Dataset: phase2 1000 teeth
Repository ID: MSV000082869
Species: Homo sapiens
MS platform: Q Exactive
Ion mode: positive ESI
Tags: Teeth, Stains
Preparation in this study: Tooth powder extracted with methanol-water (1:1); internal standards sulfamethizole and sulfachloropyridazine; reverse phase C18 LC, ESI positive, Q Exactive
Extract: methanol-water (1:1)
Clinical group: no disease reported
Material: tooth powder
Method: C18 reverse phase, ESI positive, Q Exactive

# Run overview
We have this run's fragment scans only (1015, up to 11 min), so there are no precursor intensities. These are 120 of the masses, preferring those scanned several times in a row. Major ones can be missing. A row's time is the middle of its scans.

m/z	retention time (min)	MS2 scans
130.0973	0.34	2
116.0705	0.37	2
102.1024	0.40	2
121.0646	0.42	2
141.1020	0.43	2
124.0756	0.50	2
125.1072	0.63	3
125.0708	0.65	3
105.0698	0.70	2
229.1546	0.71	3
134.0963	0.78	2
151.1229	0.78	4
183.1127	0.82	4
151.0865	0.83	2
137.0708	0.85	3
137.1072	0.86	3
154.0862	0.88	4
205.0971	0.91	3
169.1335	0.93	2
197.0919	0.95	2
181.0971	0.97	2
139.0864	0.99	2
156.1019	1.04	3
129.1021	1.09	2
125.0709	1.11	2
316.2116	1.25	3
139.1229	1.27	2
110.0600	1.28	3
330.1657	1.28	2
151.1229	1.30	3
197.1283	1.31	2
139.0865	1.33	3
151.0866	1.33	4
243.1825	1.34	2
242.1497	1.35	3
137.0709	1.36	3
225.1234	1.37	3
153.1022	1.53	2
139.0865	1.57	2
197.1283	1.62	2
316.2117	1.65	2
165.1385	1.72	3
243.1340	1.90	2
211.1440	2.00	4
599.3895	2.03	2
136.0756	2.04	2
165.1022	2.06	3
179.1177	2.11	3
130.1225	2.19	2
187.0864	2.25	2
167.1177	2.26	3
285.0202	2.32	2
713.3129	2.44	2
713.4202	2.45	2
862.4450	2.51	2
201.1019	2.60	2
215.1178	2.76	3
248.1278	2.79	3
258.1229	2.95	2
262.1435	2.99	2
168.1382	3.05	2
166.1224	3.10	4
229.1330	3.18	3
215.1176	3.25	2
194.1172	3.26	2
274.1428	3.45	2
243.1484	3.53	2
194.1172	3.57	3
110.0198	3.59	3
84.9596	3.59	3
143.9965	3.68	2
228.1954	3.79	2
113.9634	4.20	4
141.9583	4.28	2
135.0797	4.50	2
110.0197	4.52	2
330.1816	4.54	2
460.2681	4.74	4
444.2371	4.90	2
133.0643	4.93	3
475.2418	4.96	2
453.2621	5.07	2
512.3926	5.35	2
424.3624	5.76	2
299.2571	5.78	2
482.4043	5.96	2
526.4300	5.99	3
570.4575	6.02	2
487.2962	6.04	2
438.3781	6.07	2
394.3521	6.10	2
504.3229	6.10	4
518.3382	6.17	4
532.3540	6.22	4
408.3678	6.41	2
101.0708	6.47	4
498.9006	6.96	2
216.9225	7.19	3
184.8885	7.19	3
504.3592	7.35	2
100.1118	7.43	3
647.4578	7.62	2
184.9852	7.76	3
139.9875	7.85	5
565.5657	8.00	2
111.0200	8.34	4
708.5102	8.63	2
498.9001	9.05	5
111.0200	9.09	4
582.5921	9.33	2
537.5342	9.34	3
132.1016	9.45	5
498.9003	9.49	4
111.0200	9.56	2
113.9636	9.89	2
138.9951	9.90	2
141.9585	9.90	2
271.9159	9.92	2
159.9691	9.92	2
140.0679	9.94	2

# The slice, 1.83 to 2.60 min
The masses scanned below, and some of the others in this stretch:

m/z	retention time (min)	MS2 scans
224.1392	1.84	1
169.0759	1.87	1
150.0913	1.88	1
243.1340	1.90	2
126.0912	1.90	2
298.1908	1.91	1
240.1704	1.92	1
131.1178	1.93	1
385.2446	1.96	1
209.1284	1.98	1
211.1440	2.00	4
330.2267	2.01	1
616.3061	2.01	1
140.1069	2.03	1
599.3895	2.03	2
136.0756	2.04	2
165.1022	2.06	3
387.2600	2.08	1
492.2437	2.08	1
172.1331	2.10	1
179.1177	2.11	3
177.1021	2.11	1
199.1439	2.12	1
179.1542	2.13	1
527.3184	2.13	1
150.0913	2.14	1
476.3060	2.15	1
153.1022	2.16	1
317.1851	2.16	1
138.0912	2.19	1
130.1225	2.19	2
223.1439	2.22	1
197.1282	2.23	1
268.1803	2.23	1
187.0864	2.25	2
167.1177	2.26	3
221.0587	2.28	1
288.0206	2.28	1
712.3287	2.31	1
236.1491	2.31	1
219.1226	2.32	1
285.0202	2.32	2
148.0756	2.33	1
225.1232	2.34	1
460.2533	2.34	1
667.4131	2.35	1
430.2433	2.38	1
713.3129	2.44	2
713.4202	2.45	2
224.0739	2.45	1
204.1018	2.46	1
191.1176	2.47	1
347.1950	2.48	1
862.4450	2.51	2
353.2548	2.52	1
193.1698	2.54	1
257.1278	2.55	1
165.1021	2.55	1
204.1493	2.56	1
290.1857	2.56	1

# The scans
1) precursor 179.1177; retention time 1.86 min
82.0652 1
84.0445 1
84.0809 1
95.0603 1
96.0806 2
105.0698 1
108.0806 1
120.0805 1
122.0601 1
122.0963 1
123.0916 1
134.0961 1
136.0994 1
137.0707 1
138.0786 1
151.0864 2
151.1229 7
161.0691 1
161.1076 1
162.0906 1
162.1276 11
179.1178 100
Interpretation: Composition C10H15N2O+; not identified further. Confidence 0.93.
Assigned peaks: 82.0652 C5H8N+ (loss of C5H7NO); 84.0445 C4H6NO+ (loss of C6H9N); 84.0809 C5H10N+ (loss of C5H5NO); 95.0603 C5H7N2+ (loss of C5H8O); 96.0806 C6H10N+ (loss of C4H5NO); 105.0698 C8H9+ (loss of C2H6N2O); 108.0806 C7H10N+ (loss of C3H5NO); 120.0805 C8H10N+ (loss of C2H5NO); 122.0601 C7H8NO+ (loss of C3H7N); 122.0963 C8H12N+ (loss of C2H3NO); 123.0916 C7H11N2+ (loss of C3H4O); 134.0961 C9H12N+ (loss of CH3NO); 137.0707 C7H9N2O+ (loss of C3H6); 151.0864 C8H11N2O+ (loss of C2H4); 151.1229 C9H15N2+ (loss of CO); 161.1076 C10H13N2+ (loss of H2O); 162.0906 C10H12NO+ (loss of NH3); 179.1178 precursor

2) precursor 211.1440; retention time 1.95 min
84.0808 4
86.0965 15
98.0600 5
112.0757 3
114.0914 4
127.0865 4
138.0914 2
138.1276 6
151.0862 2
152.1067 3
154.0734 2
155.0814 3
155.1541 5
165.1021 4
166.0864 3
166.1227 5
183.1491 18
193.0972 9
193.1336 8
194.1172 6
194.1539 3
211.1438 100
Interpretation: Likely formula C11H18N2O2 ([M+H]+, ion C11H19N2O2+). Confidence 0.75.
Assigned peaks: 84.0808 C5H10N+; 86.0965 C5H12N+; 98.0600 C5H8NO+; 112.0757 C6H10NO+ (loss of C5H9NO); 114.0914 C6H12NO+ (loss of C5H7NO); 127.0865 C6H11N2O+ (loss of C5H8O); 138.0914 C8H12NO+ (loss of C3H7NO); 138.1276 C9H16N+ (loss of C2H3NO2); 151.0862 C8H11N2O+ (loss of C3H8O); 152.1067 C9H14NO+ (loss of C2H5NO); 154.0734 C7H10N2O2+•; 155.0814 C7H11N2O2+ (loss of C4H8); 155.1541 C9H19N2+ (loss of C2O2); 165.1021 C9H13N2O+ (loss of C2H6O); 166.0864 C9H12NO2+ (loss of C2H7N); 166.1227 C10H16NO+ (loss of CH3NO); 183.1491 C10H19N2O+ (loss of CO); 193.1336 C11H17N2O+ (loss of H2O); 194.1172 C11H16NO2+ (loss of NH3); 211.1438 precursor

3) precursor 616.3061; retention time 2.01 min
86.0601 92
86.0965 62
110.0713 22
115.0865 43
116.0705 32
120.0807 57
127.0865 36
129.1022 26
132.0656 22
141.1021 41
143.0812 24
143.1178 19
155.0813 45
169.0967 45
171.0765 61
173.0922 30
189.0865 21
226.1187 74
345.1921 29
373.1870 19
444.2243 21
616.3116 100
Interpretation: Likely formula C29H41N7O8 ([M+H]+, ion C29H42N7O8+). Confidence 0.84.
Ranked candidates for C29H41N7O8 [M+H]+: CC(NC(=O)C1CCCN1)C(=O)NCC(=O)NC(Cc1ccccc1)C(=O)NC(C)C(=O)NCC(=O)N1CCCC1C(=O)O (in silico) 15%; not listed 85%
Assigned peaks: 86.0601 C4H8NO+; 86.0965 C5H12N+; 110.0713 C5H8N3+; 115.0865 C5H11N2O+; 116.0705 C5H10NO2+; 120.0807 C8H10N+; 127.0865 C6H11N2O+; 129.1022 C6H13N2O+; 132.0656 C5H10NO3+; 141.1021 C7H13N2O+; 143.0812 C6H11N2O2+; 143.1178 C7H15N2O+; 155.0813 C7H11N2O2+; 169.0967 C8H13N2O2+; 171.0765 C7H11N2O3+; 173.0922 C7H13N2O3+; 189.0865 C7H13N2O4+; 226.1187 C10H16N3O3+; 444.2243 C22H30N5O5+; 616.3116 precursor

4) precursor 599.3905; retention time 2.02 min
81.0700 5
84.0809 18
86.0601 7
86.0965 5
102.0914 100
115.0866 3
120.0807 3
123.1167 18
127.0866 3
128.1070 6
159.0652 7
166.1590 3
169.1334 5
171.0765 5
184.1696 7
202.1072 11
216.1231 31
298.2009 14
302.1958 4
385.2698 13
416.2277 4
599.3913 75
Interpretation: Fragments with one fitting formula: 128.1070 C7H14NO+, 123.1167 C9H15+, 102.0914 C5H12NO+, 86.0601 C4H8NO+, 84.0809 C5H10N+, 81.0700 C6H9+. Commonly read as 84.0809 (lysine or pipecolate immonium), though other structures fit. Formula: undetermined. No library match.

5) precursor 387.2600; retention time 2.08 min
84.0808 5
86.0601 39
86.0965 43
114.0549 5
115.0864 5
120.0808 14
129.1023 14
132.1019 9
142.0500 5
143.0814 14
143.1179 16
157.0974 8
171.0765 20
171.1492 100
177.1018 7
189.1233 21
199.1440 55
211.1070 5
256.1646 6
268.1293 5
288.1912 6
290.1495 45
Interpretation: Likely formula C18H34N4O5 ([M+H]+, ion C18H35N4O5+). Confidence 0.81. Likely class: Polypeptides.
Assigned peaks: 84.0808 C5H10N+; 86.0601 C4H8NO+; 86.0965 C5H12N+; 114.0549 C5H8NO2+; 115.0864 C5H11N2O+; 120.0808 C8H10N+; 129.1023 C6H13N2O+; 132.1019 C6H14NO2+; 142.0500 C6H8NO3+; 143.0814 C6H11N2O2+; 143.1179 C7H15N2O+; 157.0974 C7H13N2O2+; 171.0765 C7H11N2O3+; 171.1492 C9H19N2O+; 177.1018 C10H13N2O+; 189.1233 C8H17N2O3+; 199.1440 C10H19N2O2+; 211.1070 C10H15N2O3+; 256.1646 C12H22N3O3+; 288.1912 C13H26N3O4+ (loss of C5H9NO)

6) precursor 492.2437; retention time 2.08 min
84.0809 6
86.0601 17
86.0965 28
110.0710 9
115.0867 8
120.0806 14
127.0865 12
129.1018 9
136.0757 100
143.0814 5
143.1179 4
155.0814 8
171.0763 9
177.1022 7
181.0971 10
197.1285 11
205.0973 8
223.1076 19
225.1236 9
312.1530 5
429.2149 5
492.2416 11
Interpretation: Tentative composition C23H34N5O7+. A better scan would help confirm this. Confidence 0.72.
Assigned peaks: 84.0809 C5H10N+; 86.0601 C4H8NO+; 86.0965 C5H12N+; 110.0710 C5H8N3+; 115.0867 C5H11N2O+; 120.0806 C8H10N+; 127.0865 C6H11N2O+; 129.1018 C6H13N2O+; 136.0757 C8H10NO+; 143.0814 C6H11N2O2+; 143.1179 C7H15N2O+; 155.0814 C7H11N2O2+; 171.0763 C7H11N2O3+; 177.1022 C10H13N2O+; 181.0971 C9H13N2O2+; 197.1285 C10H17N2O2+; 205.0973 C11H13N2O2+; 223.1076 C11H15N2O3+; 225.1236 C11H17N2O3+; 429.2149 C22H29N4O5+ (loss of CH5NO2); 492.2416 precursor

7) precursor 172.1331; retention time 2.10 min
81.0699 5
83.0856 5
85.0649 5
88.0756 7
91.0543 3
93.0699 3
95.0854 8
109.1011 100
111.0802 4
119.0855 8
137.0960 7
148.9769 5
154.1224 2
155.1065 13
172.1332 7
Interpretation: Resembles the [M+H]+ spectrum of FA 9:2 (m/z 155.1067); the precursor differs by +H3N. 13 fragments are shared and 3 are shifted. Ion formula C9H18NO2+. The formula is firmer than the structure.
Assigned peaks: 81.0699 C6H9+ (loss of C3H9NO2); 83.0856 C6H11+ (loss of C3H7NO2); 85.0649 C5H9O+ (loss of C4H9NO); 88.0756 C4H10NO+ (loss of C5H8O); 91.0543 C7H7+; 93.0699 C7H9+; 95.0854 C7H11+ (loss of C2H7NO2); 109.1011 C8H13+ (loss of CH5NO2); 111.0802 C7H11O+ (loss of C2H7NO); 119.0855 C9H11+ (loss of 2 H2O + NH3); 137.0960 C9H13O+ (loss of H2O + NH3); 154.1224 C9H16NO+ (loss of H2O); 155.1065 C9H15O2+ (loss of NH3); 172.1332 precursor

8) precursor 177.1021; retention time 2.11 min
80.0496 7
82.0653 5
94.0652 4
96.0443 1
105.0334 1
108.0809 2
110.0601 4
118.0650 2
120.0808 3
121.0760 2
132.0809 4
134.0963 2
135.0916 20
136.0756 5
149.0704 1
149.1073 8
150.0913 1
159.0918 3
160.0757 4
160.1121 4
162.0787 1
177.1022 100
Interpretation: Composition C10H13N2O+; not identified further. Confidence 0.99.
Ranked candidates for C10H12N2O [M+H]+: 1-methyl-5-(1H-pyrrol-2-ylmethylidene)pyrrolidin-2-one, CN1C(=O)CCC1=Cc1ccc[nH]1 10%; not listed 90%
Assigned peaks: 80.0496 C5H6N+ (loss of C5H7NO); 82.0653 C5H8N+ (loss of C5H5NO); 94.0652 C6H8N+ (loss of C4H5NO); 96.0443 C5H6NO+ (loss of C5H7N); 105.0334 C7H5O+ (loss of C3H8N2); 108.0809 C7H10N+ (loss of C3H3NO); 110.0601 C6H8NO+ (loss of C4H5N); 118.0650 C8H8N+ (loss of C2H5NO); 120.0808 C8H10N+ (loss of C2H3NO); 121.0760 C7H9N2+ (loss of C3H4O); 132.0809 C9H10N+ (loss of CH3NO); 134.0963 C9H12N+ (loss of HNCO); 135.0916 C8H11N2+ (loss of C2H2O); 136.0756 C8H10NO+ (loss of C2H3N); 149.0704 C8H9N2O+ (loss of C2H4); 149.1073 C9H13N2+ (loss of CO); 150.0913 C9H12NO+ (loss of HCN); 159.0918 C10H11N2+ (loss of H2O); 160.0757 C10H10NO+ (loss of NH3); 177.1022 precursor

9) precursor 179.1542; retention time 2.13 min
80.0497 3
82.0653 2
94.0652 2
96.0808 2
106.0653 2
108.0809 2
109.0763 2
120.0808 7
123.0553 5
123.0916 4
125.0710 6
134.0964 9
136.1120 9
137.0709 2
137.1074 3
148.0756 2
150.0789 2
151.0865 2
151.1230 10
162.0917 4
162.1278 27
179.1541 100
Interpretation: Likely formula C11H18N2 ([M+H]+, ion C11H19N2+). Confidence 0.87.
Assigned peaks: 80.0497 C5H6N+ (loss of C6H13N); 82.0653 C5H8N+ (loss of C6H11N); 94.0652 C6H8N+ (loss of C5H11N); 96.0808 C6H10N+ (loss of C5H9N); 106.0653 C7H8N+ (loss of C4H11N); 108.0809 C7H10N+ (loss of C4H9N); 109.0763 C6H9N2+ (loss of C5H10); 120.0808 C8H10N+ (loss of C3H9N); 123.0916 C7H11N2+ (loss of C4H8); 134.0964 C9H12N+ (loss of C2H7N); 136.1120 C9H14N+ (loss of C2H5N); 137.1074 C8H13N2+ (loss of C3H6); 151.1230 C9H15N2+ (loss of C2H4); 162.1278 C11H16N+ (loss of NH3); 179.1541 precursor

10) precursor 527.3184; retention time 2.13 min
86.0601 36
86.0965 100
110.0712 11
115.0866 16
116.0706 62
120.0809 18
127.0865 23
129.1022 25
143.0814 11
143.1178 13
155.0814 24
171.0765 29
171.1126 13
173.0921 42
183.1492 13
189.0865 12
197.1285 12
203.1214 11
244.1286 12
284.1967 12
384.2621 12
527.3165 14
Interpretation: Tentative composition C24H43N6O7+. Confidence 0.56.
Assigned peaks: 86.0601 C4H8NO+; 86.0965 C5H12N+; 110.0712 C5H8N3+; 115.0866 C5H11N2O+; 116.0706 C5H10NO2+; 120.0809 C8H10N+; 127.0865 C6H11N2O+; 129.1022 C6H13N2O+; 143.0814 C6H11N2O2+; 143.1178 C7H15N2O+; 155.0814 C7H11N2O2+; 171.0765 C7H11N2O3+; 171.1126 C8H15N2O2+; 173.0921 C7H13N2O3+; 183.1492 C10H19N2O+; 189.0865 C7H13N2O4+; 197.1285 C10H17N2O2+; 244.1286 C10H18N3O4+; 284.1967 C14H26N3O3+; 527.3165 precursor

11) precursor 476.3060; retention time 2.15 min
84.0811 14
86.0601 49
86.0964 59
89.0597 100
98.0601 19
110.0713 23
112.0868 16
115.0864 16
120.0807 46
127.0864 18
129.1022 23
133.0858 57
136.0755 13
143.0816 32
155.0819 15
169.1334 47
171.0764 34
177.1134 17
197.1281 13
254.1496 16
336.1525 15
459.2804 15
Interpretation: Tentative composition C20H46NO11+. A better scan would help confirm this. Confidence 0.73.
Assigned peaks: 89.0597 C4H9O2+; 133.0858 C6H13O3+; 254.1496 C14H22O4+•; 459.2804 C20H43O11+ (loss of NH3)

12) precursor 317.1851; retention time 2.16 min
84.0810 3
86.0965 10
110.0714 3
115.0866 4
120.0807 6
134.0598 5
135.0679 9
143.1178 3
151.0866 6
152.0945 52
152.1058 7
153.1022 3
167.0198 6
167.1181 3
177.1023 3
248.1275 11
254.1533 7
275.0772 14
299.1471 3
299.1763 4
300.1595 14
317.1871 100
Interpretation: Formula C18H24N2O3 ([M+H]+), rings plus double bonds: 8. No structure assigned.
Assigned peaks: 84.0810 C5H10N+; 86.0965 C5H12N+; 115.0866 C5H11N2O+; 120.0807 C8H10N+; 134.0598 C8H8NO+; 135.0679 C8H9NO+•; 143.1178 C7H15N2O+; 151.0866 C8H11N2O+; 152.0945 C8H12N2O+•; 153.1022 C8H13N2O+; 167.1181 C9H15N2O+; 177.1023 C10H13N2O+; 248.1275 C14H18NO3+ (loss of C4H7N); 254.1533 C17H20NO+ (loss of CH5NO2); 299.1763 C18H23N2O2+ (loss of H2O); 300.1595 C18H22NO3+ (loss of NH3); 317.1871 precursor

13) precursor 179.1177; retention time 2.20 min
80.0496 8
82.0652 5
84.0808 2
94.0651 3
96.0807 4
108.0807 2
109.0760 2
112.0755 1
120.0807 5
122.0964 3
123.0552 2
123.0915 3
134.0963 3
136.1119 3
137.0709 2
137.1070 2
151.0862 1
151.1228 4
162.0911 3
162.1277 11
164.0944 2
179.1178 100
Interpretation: Composition C10H15N2O+; not identified further. Confidence 0.93.
Assigned peaks: 80.0496 C5H6N+ (loss of C5H9NO); 82.0652 C5H8N+ (loss of C5H7NO); 84.0808 C5H10N+ (loss of C5H5NO); 94.0651 C6H8N+ (loss of C4H7NO); 96.0807 C6H10N+ (loss of C4H5NO); 108.0807 C7H10N+ (loss of C3H5NO); 109.0760 C6H9N2+ (loss of C4H6O); 112.0755 C6H10NO+ (loss of C4H5N); 120.0807 C8H10N+ (loss of C2H5NO); 122.0964 C8H12N+ (loss of C2H3NO); 123.0552 C6H7N2O+ (loss of C4H8); 123.0915 C7H11N2+ (loss of C3H4O); 134.0963 C9H12N+ (loss of CH3NO); 136.1119 C9H14N+ (loss of HNCO); 137.0709 C7H9N2O+ (loss of C3H6); 137.1070 C8H13N2+ (loss of C2H2O); 151.0862 C8H11N2O+ (loss of C2H4); 151.1228 C9H15N2+ (loss of CO); 162.0911 C10H12NO+ (loss of NH3); 164.0944 C9H12N2O+•; 179.1178 precursor

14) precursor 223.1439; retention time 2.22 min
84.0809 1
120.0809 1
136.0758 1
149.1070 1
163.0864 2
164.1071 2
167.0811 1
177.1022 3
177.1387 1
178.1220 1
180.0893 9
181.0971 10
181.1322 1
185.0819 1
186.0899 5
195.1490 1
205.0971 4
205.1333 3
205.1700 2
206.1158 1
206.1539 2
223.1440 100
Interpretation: Composition C12H19N2O2+; not identified further. Confidence 0.99.
Assigned peaks: 84.0809 C5H10N+; 120.0809 C8H10N+; 136.0758 C8H10NO+ (loss of C4H9NO); 149.1070 C9H13N2+ (loss of C3H6O2); 163.0864 C9H11N2O+ (loss of C3H8O); 164.1071 C10H14NO+ (loss of C2H5NO); 167.0811 C8H11N2O2+ (loss of C4H8); 177.1022 C10H13N2O+ (loss of C2H6O); 177.1387 C11H17N2+ (loss of CH2O2); 178.1220 C11H16NO+ (loss of CH3NO); 180.0893 C9H12N2O2+•; 181.0971 C9H13N2O2+ (loss of C3H6); 195.1490 C11H19N2O+ (loss of CO); 205.1333 C12H17N2O+ (loss of H2O); 223.1440 precursor

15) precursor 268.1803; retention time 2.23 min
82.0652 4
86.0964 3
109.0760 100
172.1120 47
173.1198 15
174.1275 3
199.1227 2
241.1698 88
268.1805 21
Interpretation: Composition C17H22N3+; not identified further. Confidence 0.99.
Assigned peaks: 109.0760 C6H9N2+; 172.1120 C12H14N+ (loss of C5H8N2); 173.1198 C12H15N+•; 241.1698 C16H21N2+ (loss of HCN); 268.1805 precursor

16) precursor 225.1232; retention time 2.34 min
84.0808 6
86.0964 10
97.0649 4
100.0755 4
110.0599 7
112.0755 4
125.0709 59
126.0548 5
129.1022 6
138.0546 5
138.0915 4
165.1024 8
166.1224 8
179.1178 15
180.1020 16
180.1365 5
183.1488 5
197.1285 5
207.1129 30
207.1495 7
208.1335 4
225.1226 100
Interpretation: Likely formula C11H16N2O3 ([M+H]+, ion C11H17N2O3+). Confidence 0.82.
Assigned peaks: 84.0808 C5H10N+; 86.0964 C5H12N+; 97.0649 C6H9O+; 100.0755 C5H10NO+; 110.0599 C6H8NO+; 112.0755 C6H10NO+; 125.0709 C6H9N2O+; 126.0548 C6H8NO2+ (loss of C5H9NO); 129.1022 C6H13N2O+ (loss of C5H4O2); 138.0546 C7H8NO2+ (loss of C4H9NO); 138.0915 C8H12NO+ (loss of C3H5NO2); 165.1024 C9H13N2O+ (loss of C2H4O2); 166.1224 C10H16NO+ (loss of CHNO2); 179.1178 C10H15N2O+ (loss of CH2O2); 180.1020 C10H14NO2+ (loss of CH3NO); 197.1285 C10H17N2O2+ (loss of CO); 207.1129 C11H15N2O2+ (loss of H2O); 225.1226 precursor

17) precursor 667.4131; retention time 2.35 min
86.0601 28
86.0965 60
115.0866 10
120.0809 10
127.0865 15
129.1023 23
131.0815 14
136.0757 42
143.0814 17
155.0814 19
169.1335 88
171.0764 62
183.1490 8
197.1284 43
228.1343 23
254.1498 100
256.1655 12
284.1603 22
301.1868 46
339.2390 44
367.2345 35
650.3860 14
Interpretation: Neutral losses: NH3 to 650.3860. Fragments with one fitting formula: 143.0814 C6H11N2O2+, 131.0815 C5H11N2O2+, 129.1023 C6H13N2O+, 120.0809 C8H10N+, 115.0866 C5H11N2O+, 86.0965 C5H12N+, 86.0601 C4H8NO+. Commonly read as 86.0965 (leucine or isoleucine immonium), though other structures fit. Formula candidates: C35H59N2O10+ 0.12; C30H59N4O12+ 0.11. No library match.

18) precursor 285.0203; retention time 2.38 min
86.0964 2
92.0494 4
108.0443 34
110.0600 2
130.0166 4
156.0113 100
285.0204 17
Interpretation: Neutral formula C10H9ClN4O2S ([M+H]+); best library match Sulfachloropyridazine, SMILES Nc1ccc(S(=O)(=O)Nc2ccc(Cl)nn2)cc1.
Assigned peaks: 92.0494 C6H6N+ (piece *c1ccc(N)cc1); 108.0443 C6H6NO+; 110.0600 C6H8NO+; 130.0166 C4H5ClN3+ (piece *Nc1ccc(Cl)nn1); 156.0113 C6H6NO2S+ (piece *S(=O)(=O)c1ccc(N)cc1); 285.0204 precursor

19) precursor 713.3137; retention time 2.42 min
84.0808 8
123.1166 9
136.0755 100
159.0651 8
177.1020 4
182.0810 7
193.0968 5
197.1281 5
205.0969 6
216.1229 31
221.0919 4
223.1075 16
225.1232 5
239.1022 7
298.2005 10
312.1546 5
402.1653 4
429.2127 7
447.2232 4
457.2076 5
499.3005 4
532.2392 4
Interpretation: Likely formula C34H44N6O11 ([M+H]+, ion C34H45N6O11+). Confidence 0.90. Likely class: Polypeptides.
Ranked candidates for C34H44N6O11 [M+H]+: CC(C)CC(NC(=O)C1CCC(=O)N1)C(=O)NC(CO)C(=O)NC(Cc1ccc(O)cc1)C(=O)NCC(=O)NC(Cc1ccc(O)cc1)C(=O)O (in silico) 14%; CCC(C)C(NC(=O)C1CCC(=O)N1)C(=O)NC(CO)C(=O)NC(Cc1ccc(O)cc1)C(=O)NCC(=O)NC(Cc1ccc(O)cc1)C(=O)O (in silico) 4%; not listed 82%
Assigned peaks: 84.0808 C5H10N+; 123.1166 C9H15+; 136.0755 C8H10NO+; 159.0651 C7H11O4+; 182.0810 C9H12NO3+; 193.0968 C10H13N2O2+; 197.1281 C10H17N2O2+; 205.0969 C11H13N2O2+; 223.1075 C11H15N2O3+; 225.1232 C11H17N2O3+; 239.1022 C11H15N2O4+; 298.2005 C16H28NO4+; 312.1546 C14H22N3O5+; 402.1653 C20H24N3O6+; 532.2392 C25H34N5O8+

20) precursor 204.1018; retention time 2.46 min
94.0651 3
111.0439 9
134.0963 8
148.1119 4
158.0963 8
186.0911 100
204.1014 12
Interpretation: Likely formula C12H13NO2 ([M+H]+, ion C12H14NO2+). Confidence 0.86.
Assigned peaks: 111.0439 C6H7O2+ (loss of C6H7N); 134.0963 C9H12N+ (loss of C3H2O2); 158.0963 C11H12N+ (loss of CH2O2); 186.0911 C12H12NO+ (loss of H2O); 204.1014 precursor

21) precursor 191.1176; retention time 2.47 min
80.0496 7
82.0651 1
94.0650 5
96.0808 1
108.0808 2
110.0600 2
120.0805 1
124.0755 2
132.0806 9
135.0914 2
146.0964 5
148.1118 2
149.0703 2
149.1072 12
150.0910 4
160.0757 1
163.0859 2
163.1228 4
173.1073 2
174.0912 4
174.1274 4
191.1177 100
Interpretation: Composition C11H15N2O+; not identified further. Confidence 0.94.
Assigned peaks: 80.0496 C5H6N+; 82.0651 C5H8N+; 94.0650 C6H8N+ (loss of C5H7NO); 96.0808 C6H10N+ (loss of C5H5NO); 108.0808 C7H10N+ (loss of C4H5NO); 110.0600 C6H8NO+ (loss of C5H7N); 120.0805 C8H10N+ (loss of C3H5NO); 124.0755 C7H10NO+ (loss of C4H5N); 132.0806 C9H10N+ (loss of C2H5NO); 135.0914 C8H11N2+ (loss of C3H4O); 146.0964 C10H12N+ (loss of CH3NO); 148.1118 C10H14N+ (loss of HNCO); 149.0703 C8H9N2O+ (loss of C3H6); 149.1072 C9H13N2+ (loss of C2H2O); 150.0910 C9H12NO+ (loss of C2H3N); 160.0757 C10H10NO+ (loss of CH5N); 163.0859 C9H11N2O+ (loss of C2H4); 163.1228 C10H15N2+ (loss of CO); 173.1073 C11H13N2+ (loss of H2O); 174.0912 C11H12NO+ (loss of NH3); 191.1177 precursor

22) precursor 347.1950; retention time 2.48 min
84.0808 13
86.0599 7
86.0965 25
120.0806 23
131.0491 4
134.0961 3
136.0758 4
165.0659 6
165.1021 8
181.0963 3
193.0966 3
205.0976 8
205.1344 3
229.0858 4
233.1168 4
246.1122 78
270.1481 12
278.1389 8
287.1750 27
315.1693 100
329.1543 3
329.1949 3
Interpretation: Neutral losses: CH4O to 315.1693, C2H4O2 to 287.1750. Fragments with one fitting formula: 120.0806 C8H10N+, 86.0965 C5H12N+, 86.0599 C4H8NO+, 84.0808 C5H10N+. Commonly read as 120.0806 (phenylalanine immonium), 86.0965 (leucine or isoleucine immonium), though other structures fit. Formula candidates: C19H27N2O4+ 0.28. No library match.

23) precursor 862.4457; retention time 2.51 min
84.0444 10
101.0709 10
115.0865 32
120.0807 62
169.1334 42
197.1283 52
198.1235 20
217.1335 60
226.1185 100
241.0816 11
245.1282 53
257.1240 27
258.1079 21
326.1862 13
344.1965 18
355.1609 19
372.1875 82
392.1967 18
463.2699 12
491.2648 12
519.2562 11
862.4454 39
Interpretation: Likely formula C43H59N9O10 ([M+H]+, ion C43H60N9O10+). Confidence 0.94.
Ranked candidates for C43H59N9O10 [M+H]+: CC(C)C(N)C(=O)N1CCCC1C(=O)NC(Cc1ccccc1)C(=O)NC(Cc1ccccc1)C(=O)N1CCCC1C(=O)NC(CCC(N)=O)C(=O)NC(CCC(N)=O)C(=O)O (in silico) 21%; not listed 79%
Assigned peaks: 84.0444 C4H6NO+; 101.0709 C4H9N2O+; 115.0865 C5H11N2O+; 120.0807 C8H10N+; 169.1334 C9H17N2O+; 197.1283 C10H17N2O2+; 198.1235 C9H16N3O2+; 217.1335 C13H17N2O+; 226.1185 C10H16N3O3+; 245.1282 C14H17N2O2+; 258.1079 C10H16N3O5+; 326.1862 C19H24N3O2+; 344.1965 C19H26N3O3+; 862.4454 precursor

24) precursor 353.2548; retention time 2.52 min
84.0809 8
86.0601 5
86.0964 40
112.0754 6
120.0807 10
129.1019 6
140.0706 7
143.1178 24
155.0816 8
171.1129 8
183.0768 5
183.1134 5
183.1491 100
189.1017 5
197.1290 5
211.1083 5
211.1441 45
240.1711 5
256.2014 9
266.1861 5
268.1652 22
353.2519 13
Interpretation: Fragments with one fitting formula: 140.0706 C7H10NO2+, 120.0807 C8H10N+, 86.0964 C5H12N+, 84.0809 C5H10N+. Commonly read as 86.0964 (leucine or isoleucine immonium), though other structures fit. Formula candidates: C18H33N4O3+ 0.29. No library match. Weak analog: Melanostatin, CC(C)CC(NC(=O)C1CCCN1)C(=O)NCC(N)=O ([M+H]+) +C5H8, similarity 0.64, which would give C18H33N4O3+.

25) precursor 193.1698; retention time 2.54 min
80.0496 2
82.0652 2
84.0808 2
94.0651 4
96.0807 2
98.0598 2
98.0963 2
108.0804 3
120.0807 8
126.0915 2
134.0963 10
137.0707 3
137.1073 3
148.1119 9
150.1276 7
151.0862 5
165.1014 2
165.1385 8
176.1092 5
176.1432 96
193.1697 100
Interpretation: Likely formula C12H20N2 ([M+H]+, ion C12H21N2+). Confidence 0.87.
Assigned peaks: 94.0651 C6H8N+ (loss of C6H13N); 120.0807 C8H10N+ (loss of C4H11N); 134.0963 C9H12N+ (loss of C3H9N); 148.1119 C10H14N+ (loss of C2H7N); 150.1276 C10H16N+ (loss of C2H5N); 165.1385 C10H17N2+ (loss of C2H4); 176.1432 C12H18N+ (loss of NH3); 193.1697 precursor

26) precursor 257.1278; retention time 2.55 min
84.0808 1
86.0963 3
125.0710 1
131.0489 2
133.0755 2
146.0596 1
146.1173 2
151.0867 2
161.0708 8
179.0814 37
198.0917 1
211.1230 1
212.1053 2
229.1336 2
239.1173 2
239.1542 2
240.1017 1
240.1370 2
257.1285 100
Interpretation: Composition C15H17N2O2+; not identified further. Confidence 1.00.
Assigned peaks: 86.0963 C5H12N+; 131.0489 C9H7O+; 133.0755 C8H9N2+; 151.0867 C8H11N2O+; 161.0708 C9H9N2O+ (loss of C6H8O); 179.0814 C9H11N2O2+ (loss of C6H6); 229.1336 C14H17N2O+ (loss of CO); 239.1173 C15H15N2O+ (loss of H2O); 257.1285 precursor

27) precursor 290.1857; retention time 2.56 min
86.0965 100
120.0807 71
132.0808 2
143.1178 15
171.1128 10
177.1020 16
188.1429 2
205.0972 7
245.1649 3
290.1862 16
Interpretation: Formula only (level 4): C16H23N3O2, [M+H]+.
Assigned peaks: 86.0965 C5H12N+; 120.0807 C8H10N+; 143.1178 C7H15N2O+; 171.1128 C8H15N2O2+; 177.1020 C10H13N2O+; 205.0972 C11H13N2O2+ (loss of C5H11N); 290.1862 precursor

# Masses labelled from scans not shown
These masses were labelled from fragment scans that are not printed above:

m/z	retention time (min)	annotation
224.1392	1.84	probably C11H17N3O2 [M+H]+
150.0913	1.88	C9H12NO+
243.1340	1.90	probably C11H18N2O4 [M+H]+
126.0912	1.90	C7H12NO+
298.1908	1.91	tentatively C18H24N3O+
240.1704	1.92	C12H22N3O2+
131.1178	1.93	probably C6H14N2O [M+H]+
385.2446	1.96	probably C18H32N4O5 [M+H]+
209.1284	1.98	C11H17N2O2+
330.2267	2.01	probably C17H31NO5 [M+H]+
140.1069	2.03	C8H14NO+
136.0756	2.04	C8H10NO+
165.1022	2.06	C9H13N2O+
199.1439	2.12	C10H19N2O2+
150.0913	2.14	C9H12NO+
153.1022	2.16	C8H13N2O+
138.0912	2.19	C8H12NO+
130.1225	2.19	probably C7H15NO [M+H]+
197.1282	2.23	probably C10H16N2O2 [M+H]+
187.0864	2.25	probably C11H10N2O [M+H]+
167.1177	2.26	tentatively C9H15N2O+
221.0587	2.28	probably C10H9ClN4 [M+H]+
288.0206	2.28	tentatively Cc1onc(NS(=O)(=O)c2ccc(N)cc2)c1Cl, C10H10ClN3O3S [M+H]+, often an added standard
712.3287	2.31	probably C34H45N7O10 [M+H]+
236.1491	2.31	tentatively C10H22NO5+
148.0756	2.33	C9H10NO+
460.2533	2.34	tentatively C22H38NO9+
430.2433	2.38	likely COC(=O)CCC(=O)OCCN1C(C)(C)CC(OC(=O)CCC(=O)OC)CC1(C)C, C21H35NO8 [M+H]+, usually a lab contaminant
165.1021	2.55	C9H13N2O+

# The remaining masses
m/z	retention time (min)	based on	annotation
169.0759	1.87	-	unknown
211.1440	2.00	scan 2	probably C11H18N2O2 [M+H]+
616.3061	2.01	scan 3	probably C29H41N7O8 [M+H]+
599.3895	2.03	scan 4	unknown
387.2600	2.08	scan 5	probably C18H34N4O5 [M+H]+
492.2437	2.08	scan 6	tentatively C23H34N5O7+
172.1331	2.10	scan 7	C9H18NO2+
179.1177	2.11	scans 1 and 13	C10H15N2O+
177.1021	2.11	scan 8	C10H13N2O+
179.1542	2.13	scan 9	probably C11H18N2 [M+H]+
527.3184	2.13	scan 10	tentatively C24H43N6O7+
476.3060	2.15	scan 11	tentatively C20H46NO11+
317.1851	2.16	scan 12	probably C18H24N2O3 [M+H]+
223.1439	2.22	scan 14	C12H19N2O2+
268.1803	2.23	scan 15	C17H22N3+
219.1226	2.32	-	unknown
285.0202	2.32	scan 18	putatively Sulfachloropyridazine, C10H9ClN4O2S [M+H]+, often an added standard
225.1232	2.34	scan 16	probably C11H16N2O3 [M+H]+
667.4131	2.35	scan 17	unknown
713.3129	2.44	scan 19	probably C34H44N6O11 [M+H]+
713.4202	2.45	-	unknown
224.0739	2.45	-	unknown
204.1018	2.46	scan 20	probably C12H13NO2 [M+H]+
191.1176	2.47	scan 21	C11H15N2O+
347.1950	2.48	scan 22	unknown
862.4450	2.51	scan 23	probably C43H59N9O10 [M+H]+
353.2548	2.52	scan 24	unknown
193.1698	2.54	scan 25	probably C12H20N2 [M+H]+
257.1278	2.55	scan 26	C15H17N2O2+
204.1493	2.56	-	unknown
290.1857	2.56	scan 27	probably C16H23N3O2 [M+H]+